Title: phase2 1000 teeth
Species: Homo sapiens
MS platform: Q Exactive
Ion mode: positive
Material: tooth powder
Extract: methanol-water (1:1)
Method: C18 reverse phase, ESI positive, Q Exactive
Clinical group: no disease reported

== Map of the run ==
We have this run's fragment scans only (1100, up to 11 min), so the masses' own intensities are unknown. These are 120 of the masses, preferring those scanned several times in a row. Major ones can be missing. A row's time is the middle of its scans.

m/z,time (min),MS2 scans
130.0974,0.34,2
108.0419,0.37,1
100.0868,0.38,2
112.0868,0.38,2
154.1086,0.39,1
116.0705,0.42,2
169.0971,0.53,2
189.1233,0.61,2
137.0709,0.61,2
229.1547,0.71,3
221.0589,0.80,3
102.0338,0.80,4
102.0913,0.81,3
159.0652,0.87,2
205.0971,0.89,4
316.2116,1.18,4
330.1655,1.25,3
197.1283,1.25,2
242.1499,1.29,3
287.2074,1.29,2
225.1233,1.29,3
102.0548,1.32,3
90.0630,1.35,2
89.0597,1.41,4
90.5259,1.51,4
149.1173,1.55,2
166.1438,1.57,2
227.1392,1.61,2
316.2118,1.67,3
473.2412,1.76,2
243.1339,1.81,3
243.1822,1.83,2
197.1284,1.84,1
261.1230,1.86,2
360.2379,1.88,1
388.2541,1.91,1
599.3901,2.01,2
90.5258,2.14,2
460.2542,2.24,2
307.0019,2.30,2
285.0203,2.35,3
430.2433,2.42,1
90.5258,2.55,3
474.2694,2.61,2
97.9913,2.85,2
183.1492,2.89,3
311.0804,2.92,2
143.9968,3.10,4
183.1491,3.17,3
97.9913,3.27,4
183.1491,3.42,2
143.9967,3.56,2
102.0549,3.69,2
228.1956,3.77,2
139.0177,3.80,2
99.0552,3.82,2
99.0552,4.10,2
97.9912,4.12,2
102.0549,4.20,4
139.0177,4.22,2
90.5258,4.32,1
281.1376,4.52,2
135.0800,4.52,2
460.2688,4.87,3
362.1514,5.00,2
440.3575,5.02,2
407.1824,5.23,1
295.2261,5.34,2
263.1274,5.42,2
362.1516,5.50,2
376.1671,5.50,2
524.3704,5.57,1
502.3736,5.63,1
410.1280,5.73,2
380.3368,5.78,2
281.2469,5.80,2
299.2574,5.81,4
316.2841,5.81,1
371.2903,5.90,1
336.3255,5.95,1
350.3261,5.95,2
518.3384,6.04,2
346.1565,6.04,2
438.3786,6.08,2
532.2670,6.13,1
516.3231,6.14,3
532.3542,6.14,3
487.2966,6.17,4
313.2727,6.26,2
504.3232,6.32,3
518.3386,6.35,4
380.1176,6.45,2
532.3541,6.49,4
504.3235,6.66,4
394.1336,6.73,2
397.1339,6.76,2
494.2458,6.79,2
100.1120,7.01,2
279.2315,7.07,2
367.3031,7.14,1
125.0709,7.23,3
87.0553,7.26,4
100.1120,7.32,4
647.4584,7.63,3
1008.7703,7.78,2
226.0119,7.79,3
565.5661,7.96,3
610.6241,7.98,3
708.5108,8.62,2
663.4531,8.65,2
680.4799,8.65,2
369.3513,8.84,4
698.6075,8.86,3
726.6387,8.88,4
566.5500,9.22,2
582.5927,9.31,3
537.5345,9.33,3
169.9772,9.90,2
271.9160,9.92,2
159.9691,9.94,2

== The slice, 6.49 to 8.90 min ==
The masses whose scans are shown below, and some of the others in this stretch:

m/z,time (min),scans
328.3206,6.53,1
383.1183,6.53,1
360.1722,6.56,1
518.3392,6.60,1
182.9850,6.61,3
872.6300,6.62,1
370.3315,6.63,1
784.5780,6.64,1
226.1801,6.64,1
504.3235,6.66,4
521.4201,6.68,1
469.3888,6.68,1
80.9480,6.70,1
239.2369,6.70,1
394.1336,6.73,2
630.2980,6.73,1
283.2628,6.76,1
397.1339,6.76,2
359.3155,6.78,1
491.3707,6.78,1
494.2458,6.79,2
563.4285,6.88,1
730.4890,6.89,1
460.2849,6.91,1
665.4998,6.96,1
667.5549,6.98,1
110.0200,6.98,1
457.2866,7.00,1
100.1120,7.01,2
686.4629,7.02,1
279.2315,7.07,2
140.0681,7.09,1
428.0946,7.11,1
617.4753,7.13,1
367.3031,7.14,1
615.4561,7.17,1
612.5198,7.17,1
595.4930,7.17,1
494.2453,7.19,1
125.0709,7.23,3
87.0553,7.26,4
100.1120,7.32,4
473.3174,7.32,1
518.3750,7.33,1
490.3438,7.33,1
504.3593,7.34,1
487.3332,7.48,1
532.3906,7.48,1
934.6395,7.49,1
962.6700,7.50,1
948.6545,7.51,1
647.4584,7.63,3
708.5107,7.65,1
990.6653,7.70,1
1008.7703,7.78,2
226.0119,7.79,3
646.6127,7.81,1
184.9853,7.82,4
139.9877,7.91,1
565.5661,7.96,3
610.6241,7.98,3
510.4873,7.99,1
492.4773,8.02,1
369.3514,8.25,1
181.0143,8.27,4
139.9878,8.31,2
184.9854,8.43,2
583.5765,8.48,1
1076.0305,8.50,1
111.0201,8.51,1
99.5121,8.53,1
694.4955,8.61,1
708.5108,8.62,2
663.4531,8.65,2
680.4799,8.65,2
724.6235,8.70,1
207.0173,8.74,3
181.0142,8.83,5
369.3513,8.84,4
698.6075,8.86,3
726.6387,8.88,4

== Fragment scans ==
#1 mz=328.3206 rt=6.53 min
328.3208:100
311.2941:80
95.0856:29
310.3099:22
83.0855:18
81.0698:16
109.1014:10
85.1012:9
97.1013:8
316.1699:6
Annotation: [M+H]+ of C20H41NO2; probably NAE 18:0, CCCCCCCCCCCCCCCCCC(=O)NCCO or a near isomer. Confidence 0.81.
Annotated peaks:
m/z 81.0698 C6H9+
m/z 83.0855 C6H11+
m/z 85.1012 C6H13+
m/z 95.0856 C7H11+
m/z 97.1013 C7H13+
m/z 109.1014 C8H13+
m/z 310.3099 C20H40NO+ (loss of H2O)
m/z 311.2941 C20H39O2+ (loss of NH3)
m/z 328.3208 precursor

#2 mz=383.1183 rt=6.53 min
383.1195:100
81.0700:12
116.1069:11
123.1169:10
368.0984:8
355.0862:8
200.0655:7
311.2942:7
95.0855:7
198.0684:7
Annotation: Fragments with one fitting formula: 123.1169 C9H15+, 116.1069 C6H14NO+, 95.0855 C7H11+, 81.0700 C6H9+.

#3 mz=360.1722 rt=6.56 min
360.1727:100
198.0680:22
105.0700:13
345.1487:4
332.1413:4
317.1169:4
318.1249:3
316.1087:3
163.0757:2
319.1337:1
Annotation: Candidate ion formulas, none certain: C20H27NO3P+ 0.55; C21H27ClNO2+ 0.43. If right, neutral C20H26NO3P, [M+H]+. Under C20H27NO3P+: assigned ions: 332.1413 C18H23NO3P+, 318.1249 C17H21NO3P+, 316.1087 C17H19NO3P+, 105.0700 C8H9+. Precursor loses C2H4 to 332.1413, C3H6 to 318.1249.

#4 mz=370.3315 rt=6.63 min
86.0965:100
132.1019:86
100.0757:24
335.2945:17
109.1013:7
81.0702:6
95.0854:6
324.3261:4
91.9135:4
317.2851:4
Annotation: Composition C22H44NO3+; not identified further. Confidence 1.00. Class: Carboxylic acids and derivatives.
Annotated peaks:
m/z 81.0702 C6H9+
m/z 86.0965 C5H12N+
m/z 95.0854 C7H11+
m/z 100.0757 C5H10NO+
m/z 109.1013 C8H13+
m/z 132.1019 C6H14NO2+
m/z 317.2851 C22H37O+ (loss of 2 H2O + NH3)
m/z 324.3261 C21H42NO+ (loss of CH2O2)
m/z 335.2945 C22H39O2+ (loss of H2O + NH3)

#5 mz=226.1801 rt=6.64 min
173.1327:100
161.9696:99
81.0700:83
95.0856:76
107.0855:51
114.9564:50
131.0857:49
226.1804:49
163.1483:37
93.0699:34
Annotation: C13H24NO2+; most likely C13H23NO2 as [M+H]+. No structure assigned. Confidence 0.74.
Annotated peaks:
m/z 81.0700 C6H9+
m/z 93.0699 C7H9+
m/z 95.0856 C7H11+
m/z 107.0855 C8H11+
m/z 131.0857 C10H11+
m/z 163.1483 C12H19+ (loss of CH5NO2)
m/z 173.1327 C13H17+ (loss of 2 H2O + NH3)
m/z 226.1804 precursor

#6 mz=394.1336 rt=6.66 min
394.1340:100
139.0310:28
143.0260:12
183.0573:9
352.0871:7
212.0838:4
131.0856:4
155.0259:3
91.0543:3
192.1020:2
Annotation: Candidate ion formulas, none certain: C21H26Cl2NO2+ 0.17. Precursor loses C3H6 to 352.0871. Fragments with one fitting formula: 131.0856 C10H11+, 91.0543 C7H7+.

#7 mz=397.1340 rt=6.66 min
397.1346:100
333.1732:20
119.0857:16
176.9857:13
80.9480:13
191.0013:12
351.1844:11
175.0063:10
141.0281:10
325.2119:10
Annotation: Fragments with one fitting formula: 119.0857 C9H11+.

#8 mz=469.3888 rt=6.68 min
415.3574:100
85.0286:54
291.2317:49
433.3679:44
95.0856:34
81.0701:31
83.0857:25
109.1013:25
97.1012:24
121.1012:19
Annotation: Ion formula probably C28H53O5+. A better scan would help confirm this. Confidence 0.72.
Annotated peaks:
m/z 81.0701 C6H9+
m/z 83.0857 C6H11+
m/z 85.0286 C4H5O2+
m/z 95.0856 C7H11+
m/z 97.1012 C7H13+
m/z 109.1013 C8H13+
m/z 121.1012 C9H13+
m/z 415.3574 C28H47O2+ (loss of 3 H2O)
m/z 433.3679 C28H49O3+ (loss of 2 H2O)

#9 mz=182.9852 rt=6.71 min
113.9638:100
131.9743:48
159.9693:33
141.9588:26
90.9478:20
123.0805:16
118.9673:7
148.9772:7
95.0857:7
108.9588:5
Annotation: Likely inorganic or metal-containing ion. Confidence 0.80.

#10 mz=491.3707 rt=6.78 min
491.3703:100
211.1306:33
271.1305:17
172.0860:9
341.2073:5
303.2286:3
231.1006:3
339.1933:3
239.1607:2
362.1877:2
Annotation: Ion formula probably C28H52NaO5+. Confidence 0.70.
Annotated peaks:
m/z 211.1306 C10H20NaO3+
m/z 303.2286 C18H32NaO2+
m/z 491.3703 precursor

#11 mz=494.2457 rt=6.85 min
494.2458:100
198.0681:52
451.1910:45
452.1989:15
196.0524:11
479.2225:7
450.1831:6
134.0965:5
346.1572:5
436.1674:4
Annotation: Precursor loses C3H6 to 452.1989. Fragments with one fitting formula: 134.0965 C9H12N+.

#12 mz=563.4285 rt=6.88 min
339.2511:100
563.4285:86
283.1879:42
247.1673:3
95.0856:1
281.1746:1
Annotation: Ion formula probably C32H60NaO6+. Confidence 0.67.
Annotated peaks:
m/z 283.1879 C14H28NaO4+
m/z 339.2511 C18H36NaO4+
m/z 563.4285 precursor

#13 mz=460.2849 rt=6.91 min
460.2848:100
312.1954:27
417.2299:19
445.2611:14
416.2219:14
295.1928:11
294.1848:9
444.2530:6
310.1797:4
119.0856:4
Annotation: Ion formula probably C30H38NO3+. A better scan would help confirm this. Confidence 0.76.
Annotated peaks:
m/z 119.0856 C9H11+
m/z 294.1848 C20H24NO+
m/z 295.1928 C20H25NO+•
m/z 310.1797 C20H24NO2+
m/z 312.1954 C20H26NO2+
m/z 416.2219 C27H30NO3+ (loss of C3H8)
m/z 417.2299 C27H31NO3+•
m/z 444.2530 C29H34NO3+ (loss of CH4)
m/z 445.2611 C29H35NO3+•
m/z 460.2848 precursor

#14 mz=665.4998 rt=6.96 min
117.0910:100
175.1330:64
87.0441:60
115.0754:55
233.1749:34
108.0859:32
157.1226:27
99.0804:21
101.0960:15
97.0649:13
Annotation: Candidate ion formulas, none certain: C39H69O8+ 0.32. Fragments with one fitting formula: 157.1226 C9H17O2+, 117.0910 C6H13O2+, 115.0754 C6H11O2+, 101.0960 C6H13O+, 99.0804 C6H11O+, 97.0649 C6H9O+, 87.0441 C4H7O2+.

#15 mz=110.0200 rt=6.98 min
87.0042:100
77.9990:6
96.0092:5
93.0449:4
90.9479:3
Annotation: Likely inorganic or metal-containing ion. A better scan would help confirm this. Confidence 0.90.

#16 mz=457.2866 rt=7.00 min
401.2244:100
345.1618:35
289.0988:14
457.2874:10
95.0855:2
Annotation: C28H42O3P+; most likely C28H41O3P as [M+H]+. No structure assigned. Confidence 0.71.
Annotated peaks:
m/z 289.0988 C16H18O3P+
m/z 345.1618 C20H26O3P+
m/z 401.2244 C24H34O3P+ (loss of C4H8)
m/z 457.2874 precursor
Chance of each structure for C28H41O3P [M+H]+:
27% CC(C)(C)c1cc(C(C)(C)C)c2op(O)oc3c(C(C)(C)C)cc(C(C)(C)C)cc3c2c1
73% something else

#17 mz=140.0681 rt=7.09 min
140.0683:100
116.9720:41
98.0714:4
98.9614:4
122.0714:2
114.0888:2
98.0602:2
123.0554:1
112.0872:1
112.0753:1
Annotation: Likely inorganic or metal-containing ion. A better scan would help confirm this. Confidence 0.78.

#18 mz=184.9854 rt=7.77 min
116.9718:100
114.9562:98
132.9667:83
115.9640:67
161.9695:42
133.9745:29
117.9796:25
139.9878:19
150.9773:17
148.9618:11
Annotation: Likely inorganic or metal-containing ion. Confidence 0.80.

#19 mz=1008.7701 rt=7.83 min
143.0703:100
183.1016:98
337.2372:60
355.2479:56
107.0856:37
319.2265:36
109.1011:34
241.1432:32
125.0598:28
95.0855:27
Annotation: Fragments with one fitting formula: 143.0703 C7H11O3+, 125.0598 C7H9O2+, 109.1011 C8H13+, 107.0856 C8H11+, 95.0855 C7H11+.

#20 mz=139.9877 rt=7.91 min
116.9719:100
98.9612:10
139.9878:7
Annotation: Likely inorganic or metal-containing ion. Confidence 0.80.

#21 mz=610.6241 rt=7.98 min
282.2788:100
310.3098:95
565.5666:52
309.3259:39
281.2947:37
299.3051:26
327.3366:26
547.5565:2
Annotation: Candidate ion formulas, none certain: C38H80N3O2+ 0.84. If right, neutral C38H79N3O2, [M+H]+. Under C38H80N3O2+: assigned product ions: 565.5666 C36H73N2O2+, 327.3366 C20H43N2O+, 310.3098 C20H40NO+, 309.3259 C20H41N2+, 299.3051 C18H39N2O+, 282.2788 C18H36NO+, 281.2947 C18H37N2+. Precursor loses C2H7N to 565.5666.

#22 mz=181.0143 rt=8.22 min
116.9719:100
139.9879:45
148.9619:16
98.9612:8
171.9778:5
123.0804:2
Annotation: Likely inorganic or metal-containing ion. Confidence 0.80.

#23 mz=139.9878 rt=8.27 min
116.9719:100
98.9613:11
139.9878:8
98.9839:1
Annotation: Likely inorganic or metal-containing ion. A better scan would help confirm this. Confidence 0.78.

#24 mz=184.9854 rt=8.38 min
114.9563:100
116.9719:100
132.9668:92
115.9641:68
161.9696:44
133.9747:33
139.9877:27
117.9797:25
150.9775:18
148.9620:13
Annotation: Likely inorganic or metal-containing ion. Confidence 0.80.

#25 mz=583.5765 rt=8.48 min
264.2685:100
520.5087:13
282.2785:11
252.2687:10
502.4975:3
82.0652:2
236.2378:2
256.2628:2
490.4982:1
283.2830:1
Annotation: Tentatively the lipid Cer 36:1;O2 (C36H71NO3, [M+NH4]+). Confidence 0.62.
Annotated peaks:
m/z 252.2687 C17H34N+
m/z 264.2685 C18H34N+
m/z 282.2785 C18H36NO+
m/z 520.5087 C34H66NO2+

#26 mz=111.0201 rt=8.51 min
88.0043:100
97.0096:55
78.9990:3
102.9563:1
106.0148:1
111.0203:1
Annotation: Ion formula probably C2H8O3P+. A better scan would help confirm this. Some main peaks are unassigned, so the spectrum may be mixed.

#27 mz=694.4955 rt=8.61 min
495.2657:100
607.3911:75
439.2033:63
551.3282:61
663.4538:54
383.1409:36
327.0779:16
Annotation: Candidate ion formulas, none certain: C43H69NO4P+ 0.16. Precursor loses CH5N to 663.4538.

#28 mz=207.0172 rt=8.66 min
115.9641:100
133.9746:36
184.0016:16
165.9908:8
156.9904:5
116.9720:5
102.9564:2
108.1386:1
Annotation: Likely inorganic or metal-containing ion. A better scan would help confirm this. Confidence 0.78.

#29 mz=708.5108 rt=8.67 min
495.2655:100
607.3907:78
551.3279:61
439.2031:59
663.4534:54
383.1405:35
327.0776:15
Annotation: Ion formula probably C45H71ClNO3+. A better scan would help confirm this. Confidence 0.74.
Annotated peaks:
m/z 327.0776 C19H16ClO3+
m/z 383.1405 C23H24ClO3+
m/z 439.2031 C27H32ClO3+
m/z 495.2655 C31H40ClO3+
m/z 551.3279 C35H48ClO3+
m/z 607.3907 C39H56ClO3+
m/z 663.4534 C43H64ClO3+ (loss of C2H7N)

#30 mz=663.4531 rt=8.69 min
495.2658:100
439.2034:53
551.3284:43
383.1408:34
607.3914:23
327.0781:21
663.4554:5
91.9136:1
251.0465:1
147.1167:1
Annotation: Putatively Tris(2,4-di-tert-butylphenyl)phosphate (C42H63O4P, [M+H]+): CC(C)(C)c1ccc(OP(=O)(Oc2ccc(C(C)(C)C)cc2C(C)(C)C)Oc2ccc(C(C)(C)C)cc2C(C)(C)C)c(C(C)(C)C)c1 Regioisomers cannot be ruled out by MS2.
Annotated peaks:
m/z 383.1408 C22H24O4P+
m/z 439.2034 C26H32O4P+
m/z 495.2658 C30H40O4P+
m/z 551.3284 C34H48O4P+
m/z 607.3914 C38H56O4P+ (loss of C4H8)
m/z 663.4554 precursor

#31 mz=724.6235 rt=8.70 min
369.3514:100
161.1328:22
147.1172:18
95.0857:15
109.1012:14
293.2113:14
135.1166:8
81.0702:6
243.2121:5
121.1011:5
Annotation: Fragments with one fitting formula: 161.1328 C12H17+, 147.1172 C11H15+, 135.1166 C10H15+, 121.1011 C9H13+, 109.1012 C8H13+, 95.0857 C7H11+, 81.0702 C6H9+.

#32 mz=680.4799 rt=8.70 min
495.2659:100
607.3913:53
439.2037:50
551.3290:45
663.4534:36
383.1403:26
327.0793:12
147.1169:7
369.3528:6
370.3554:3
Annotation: Elutes with scan 30, and together they fit one molecule, C42H63O4P, as [M+H]+ there and [M+NH4]+ here. Likely Tris(2,4-di-tert-butylphenyl)phosphate, CC(C)(C)c1ccc(OP(=O)(Oc2ccc(C(C)(C)C)cc2C(C)(C)C)Oc2ccc(C(C)(C)C)cc2C(C)(C)C)c(C(C)(C)C)c1 (C42H63O4P, [M+NH4]+). Confidence 0.83.
Annotated peaks:
m/z 147.1169 C11H15+
m/z 369.3528 C27H45+
m/z 383.1403 C22H24O4P+
m/z 439.2037 C26H32O4P+
m/z 495.2659 C30H40O4P+
m/z 551.3290 C34H48O4P+
m/z 607.3913 C38H56O4P+ (loss of C4H11N)
m/z 663.4534 C42H64O4P+ (loss of NH3)
Chance of each structure for C42H63O4P [M+NH4]+:
83% Tris(2,4-di-tert-butylphenyl)phosphate, CC(C)(C)c1ccc(OP(=O)(Oc2ccc(C(C)(C)C)cc2C(C)(C)C)Oc2ccc(C(C)(C)C)cc2C(C)(C)C)c(C(C)(C)C)c1
17% something else

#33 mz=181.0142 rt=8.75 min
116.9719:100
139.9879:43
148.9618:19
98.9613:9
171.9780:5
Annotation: Likely inorganic or metal-containing ion. Confidence 0.80.

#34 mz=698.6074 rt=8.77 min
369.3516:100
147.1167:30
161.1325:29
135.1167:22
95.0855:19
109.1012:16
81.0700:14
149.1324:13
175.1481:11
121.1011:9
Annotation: C45H80NO4+; most likely C45H76O4 as [M+NH4]+. No structure assigned. Confidence 0.81.
Annotated peaks:
m/z 81.0700 C6H9+
m/z 95.0855 C7H11+
m/z 109.1012 C8H13+
m/z 121.1011 C9H13+
m/z 135.1167 C10H15+
m/z 147.1167 C11H15+
m/z 149.1324 C11H17+
m/z 161.1325 C12H17+
m/z 175.1481 C13H19+
m/z 369.3516 C27H45+

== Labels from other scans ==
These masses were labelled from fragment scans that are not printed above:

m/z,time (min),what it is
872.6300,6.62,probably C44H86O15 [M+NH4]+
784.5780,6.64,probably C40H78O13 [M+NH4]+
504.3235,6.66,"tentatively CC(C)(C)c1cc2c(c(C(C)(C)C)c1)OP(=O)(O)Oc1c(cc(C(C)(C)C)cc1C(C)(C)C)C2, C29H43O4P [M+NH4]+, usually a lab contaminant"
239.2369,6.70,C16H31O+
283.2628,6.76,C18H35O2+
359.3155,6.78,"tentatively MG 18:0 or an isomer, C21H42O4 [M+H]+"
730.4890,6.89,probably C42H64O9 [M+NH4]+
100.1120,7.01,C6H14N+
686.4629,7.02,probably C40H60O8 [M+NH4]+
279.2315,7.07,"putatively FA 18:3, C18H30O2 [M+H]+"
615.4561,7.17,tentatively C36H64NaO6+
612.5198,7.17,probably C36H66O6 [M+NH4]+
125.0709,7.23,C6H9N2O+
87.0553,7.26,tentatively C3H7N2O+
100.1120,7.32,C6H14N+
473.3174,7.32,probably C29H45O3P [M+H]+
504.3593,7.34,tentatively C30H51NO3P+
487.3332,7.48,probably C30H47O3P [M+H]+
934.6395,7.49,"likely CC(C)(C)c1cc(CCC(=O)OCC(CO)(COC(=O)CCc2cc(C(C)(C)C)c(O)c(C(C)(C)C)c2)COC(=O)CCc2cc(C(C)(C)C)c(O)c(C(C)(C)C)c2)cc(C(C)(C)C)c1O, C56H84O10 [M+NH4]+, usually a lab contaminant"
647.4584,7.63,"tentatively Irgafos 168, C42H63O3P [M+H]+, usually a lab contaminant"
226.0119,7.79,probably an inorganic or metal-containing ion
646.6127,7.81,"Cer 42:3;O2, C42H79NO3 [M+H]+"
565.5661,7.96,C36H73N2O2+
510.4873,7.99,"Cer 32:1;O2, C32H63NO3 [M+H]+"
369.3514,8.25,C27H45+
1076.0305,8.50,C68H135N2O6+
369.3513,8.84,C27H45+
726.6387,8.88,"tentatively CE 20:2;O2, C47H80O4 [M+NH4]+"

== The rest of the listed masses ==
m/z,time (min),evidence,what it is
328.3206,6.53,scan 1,"likely NAE 18:0 or an isomer, C20H41NO2 [M+H]+"
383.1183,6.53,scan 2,no label
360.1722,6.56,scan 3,no label
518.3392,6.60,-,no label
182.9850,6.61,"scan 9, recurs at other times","probably an inorganic or metal-containing ion (perhaps background, or a peak's tail)"
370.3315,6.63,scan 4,C22H44NO3+
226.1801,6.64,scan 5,probably C13H23NO2 [M+H]+
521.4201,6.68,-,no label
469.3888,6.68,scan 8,tentatively C28H53O5+
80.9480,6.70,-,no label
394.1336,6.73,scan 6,no label
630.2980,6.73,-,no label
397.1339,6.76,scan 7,no label
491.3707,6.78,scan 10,tentatively C28H52NaO5+
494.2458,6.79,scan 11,no label
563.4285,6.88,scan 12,tentatively C32H60NaO6+
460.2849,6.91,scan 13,tentatively C30H38NO3+
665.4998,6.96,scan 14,no label
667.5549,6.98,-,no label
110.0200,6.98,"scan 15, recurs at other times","probably an inorganic or metal-containing ion (perhaps background, or a peak's tail)"
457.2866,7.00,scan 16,probably C28H41O3P [M+H]+
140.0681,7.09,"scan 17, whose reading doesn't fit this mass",no label
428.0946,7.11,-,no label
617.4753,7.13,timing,probably [M+Na]+ of the molecule that gives 612.5198 (C36H66O6)
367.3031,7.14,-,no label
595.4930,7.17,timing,probably [M+H]+ of the molecule that gives 612.5198 (C36H66O6)
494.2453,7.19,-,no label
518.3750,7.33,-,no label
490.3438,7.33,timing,probably [M+NH4]+ of the molecule that gives 473.3174 (C29H45O3P)
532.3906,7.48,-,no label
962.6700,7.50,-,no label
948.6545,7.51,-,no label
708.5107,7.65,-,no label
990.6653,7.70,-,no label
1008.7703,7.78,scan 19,no label
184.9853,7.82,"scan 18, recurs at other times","probably an inorganic or metal-containing ion (perhaps background, or a peak's tail)"
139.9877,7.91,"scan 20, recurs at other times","probably an inorganic or metal-containing ion (perhaps background, or a peak's tail)"
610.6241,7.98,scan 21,no label
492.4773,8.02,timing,probably [M+H-H2O]+ of the molecule that gives 510.4873 (Cer 32:1;O2)
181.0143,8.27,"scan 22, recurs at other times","probably an inorganic or metal-containing ion (perhaps background, or a peak's tail)"
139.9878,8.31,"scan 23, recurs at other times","probably an inorganic or metal-containing ion (perhaps background, or a peak's tail)"
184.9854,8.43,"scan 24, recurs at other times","probably an inorganic or metal-containing ion (perhaps background, or a peak's tail)"
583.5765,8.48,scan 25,"tentatively Cer 36:1;O2, C36H71NO3 [M+NH4]+"
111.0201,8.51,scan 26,tentatively C2H8O3P+ (the spectrum may be mixed)
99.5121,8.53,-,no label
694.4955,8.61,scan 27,no label
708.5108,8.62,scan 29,tentatively C45H71ClNO3+
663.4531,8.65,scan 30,"putatively Tris(2,4-di-tert-butylphenyl)phosphate, C42H63O4P [M+H]+, usually a lab contaminant"
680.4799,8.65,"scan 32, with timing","probably [M+NH4]+ of the molecule that gives 663.4531 (putatively Tris(2,4-di-tert-butylphenyl)phosphate), usually a lab contaminant"
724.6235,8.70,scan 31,no label
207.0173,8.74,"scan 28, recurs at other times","probably an inorganic or metal-containing ion (perhaps background, or a peak's tail)"
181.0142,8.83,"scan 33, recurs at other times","probably an inorganic or metal-containing ion (perhaps background, or a peak's tail)"
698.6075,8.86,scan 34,probably C45H76O4 [M+NH4]+

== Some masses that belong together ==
- At 7.17 min, 3 masses probably come from one molecule, C36H66O6: 612.5198 [M+NH4]+, 595.4930 [M+H]+ and 617.4753 [M+Na]+.
- At 7.32 min, 2 masses probably come from one molecule, C29H45O3P: 473.3174 [M+H]+ and 490.3438 [M+NH4]+.
- At 7.99 min, 2 masses probably come from one molecule, Cer 32:1;O2 (C32H63NO3): 510.4873 [M+H]+ and 492.4773 [M+H-H2O]+.
- At 8.65 min, 2 masses probably come from one molecule, putatively Tris(2,4-di-tert-butylphenyl)phosphate (C42H63O4P), usually a lab contaminant: 663.4531 [M+H]+ and 680.4799 [M+NH4]+.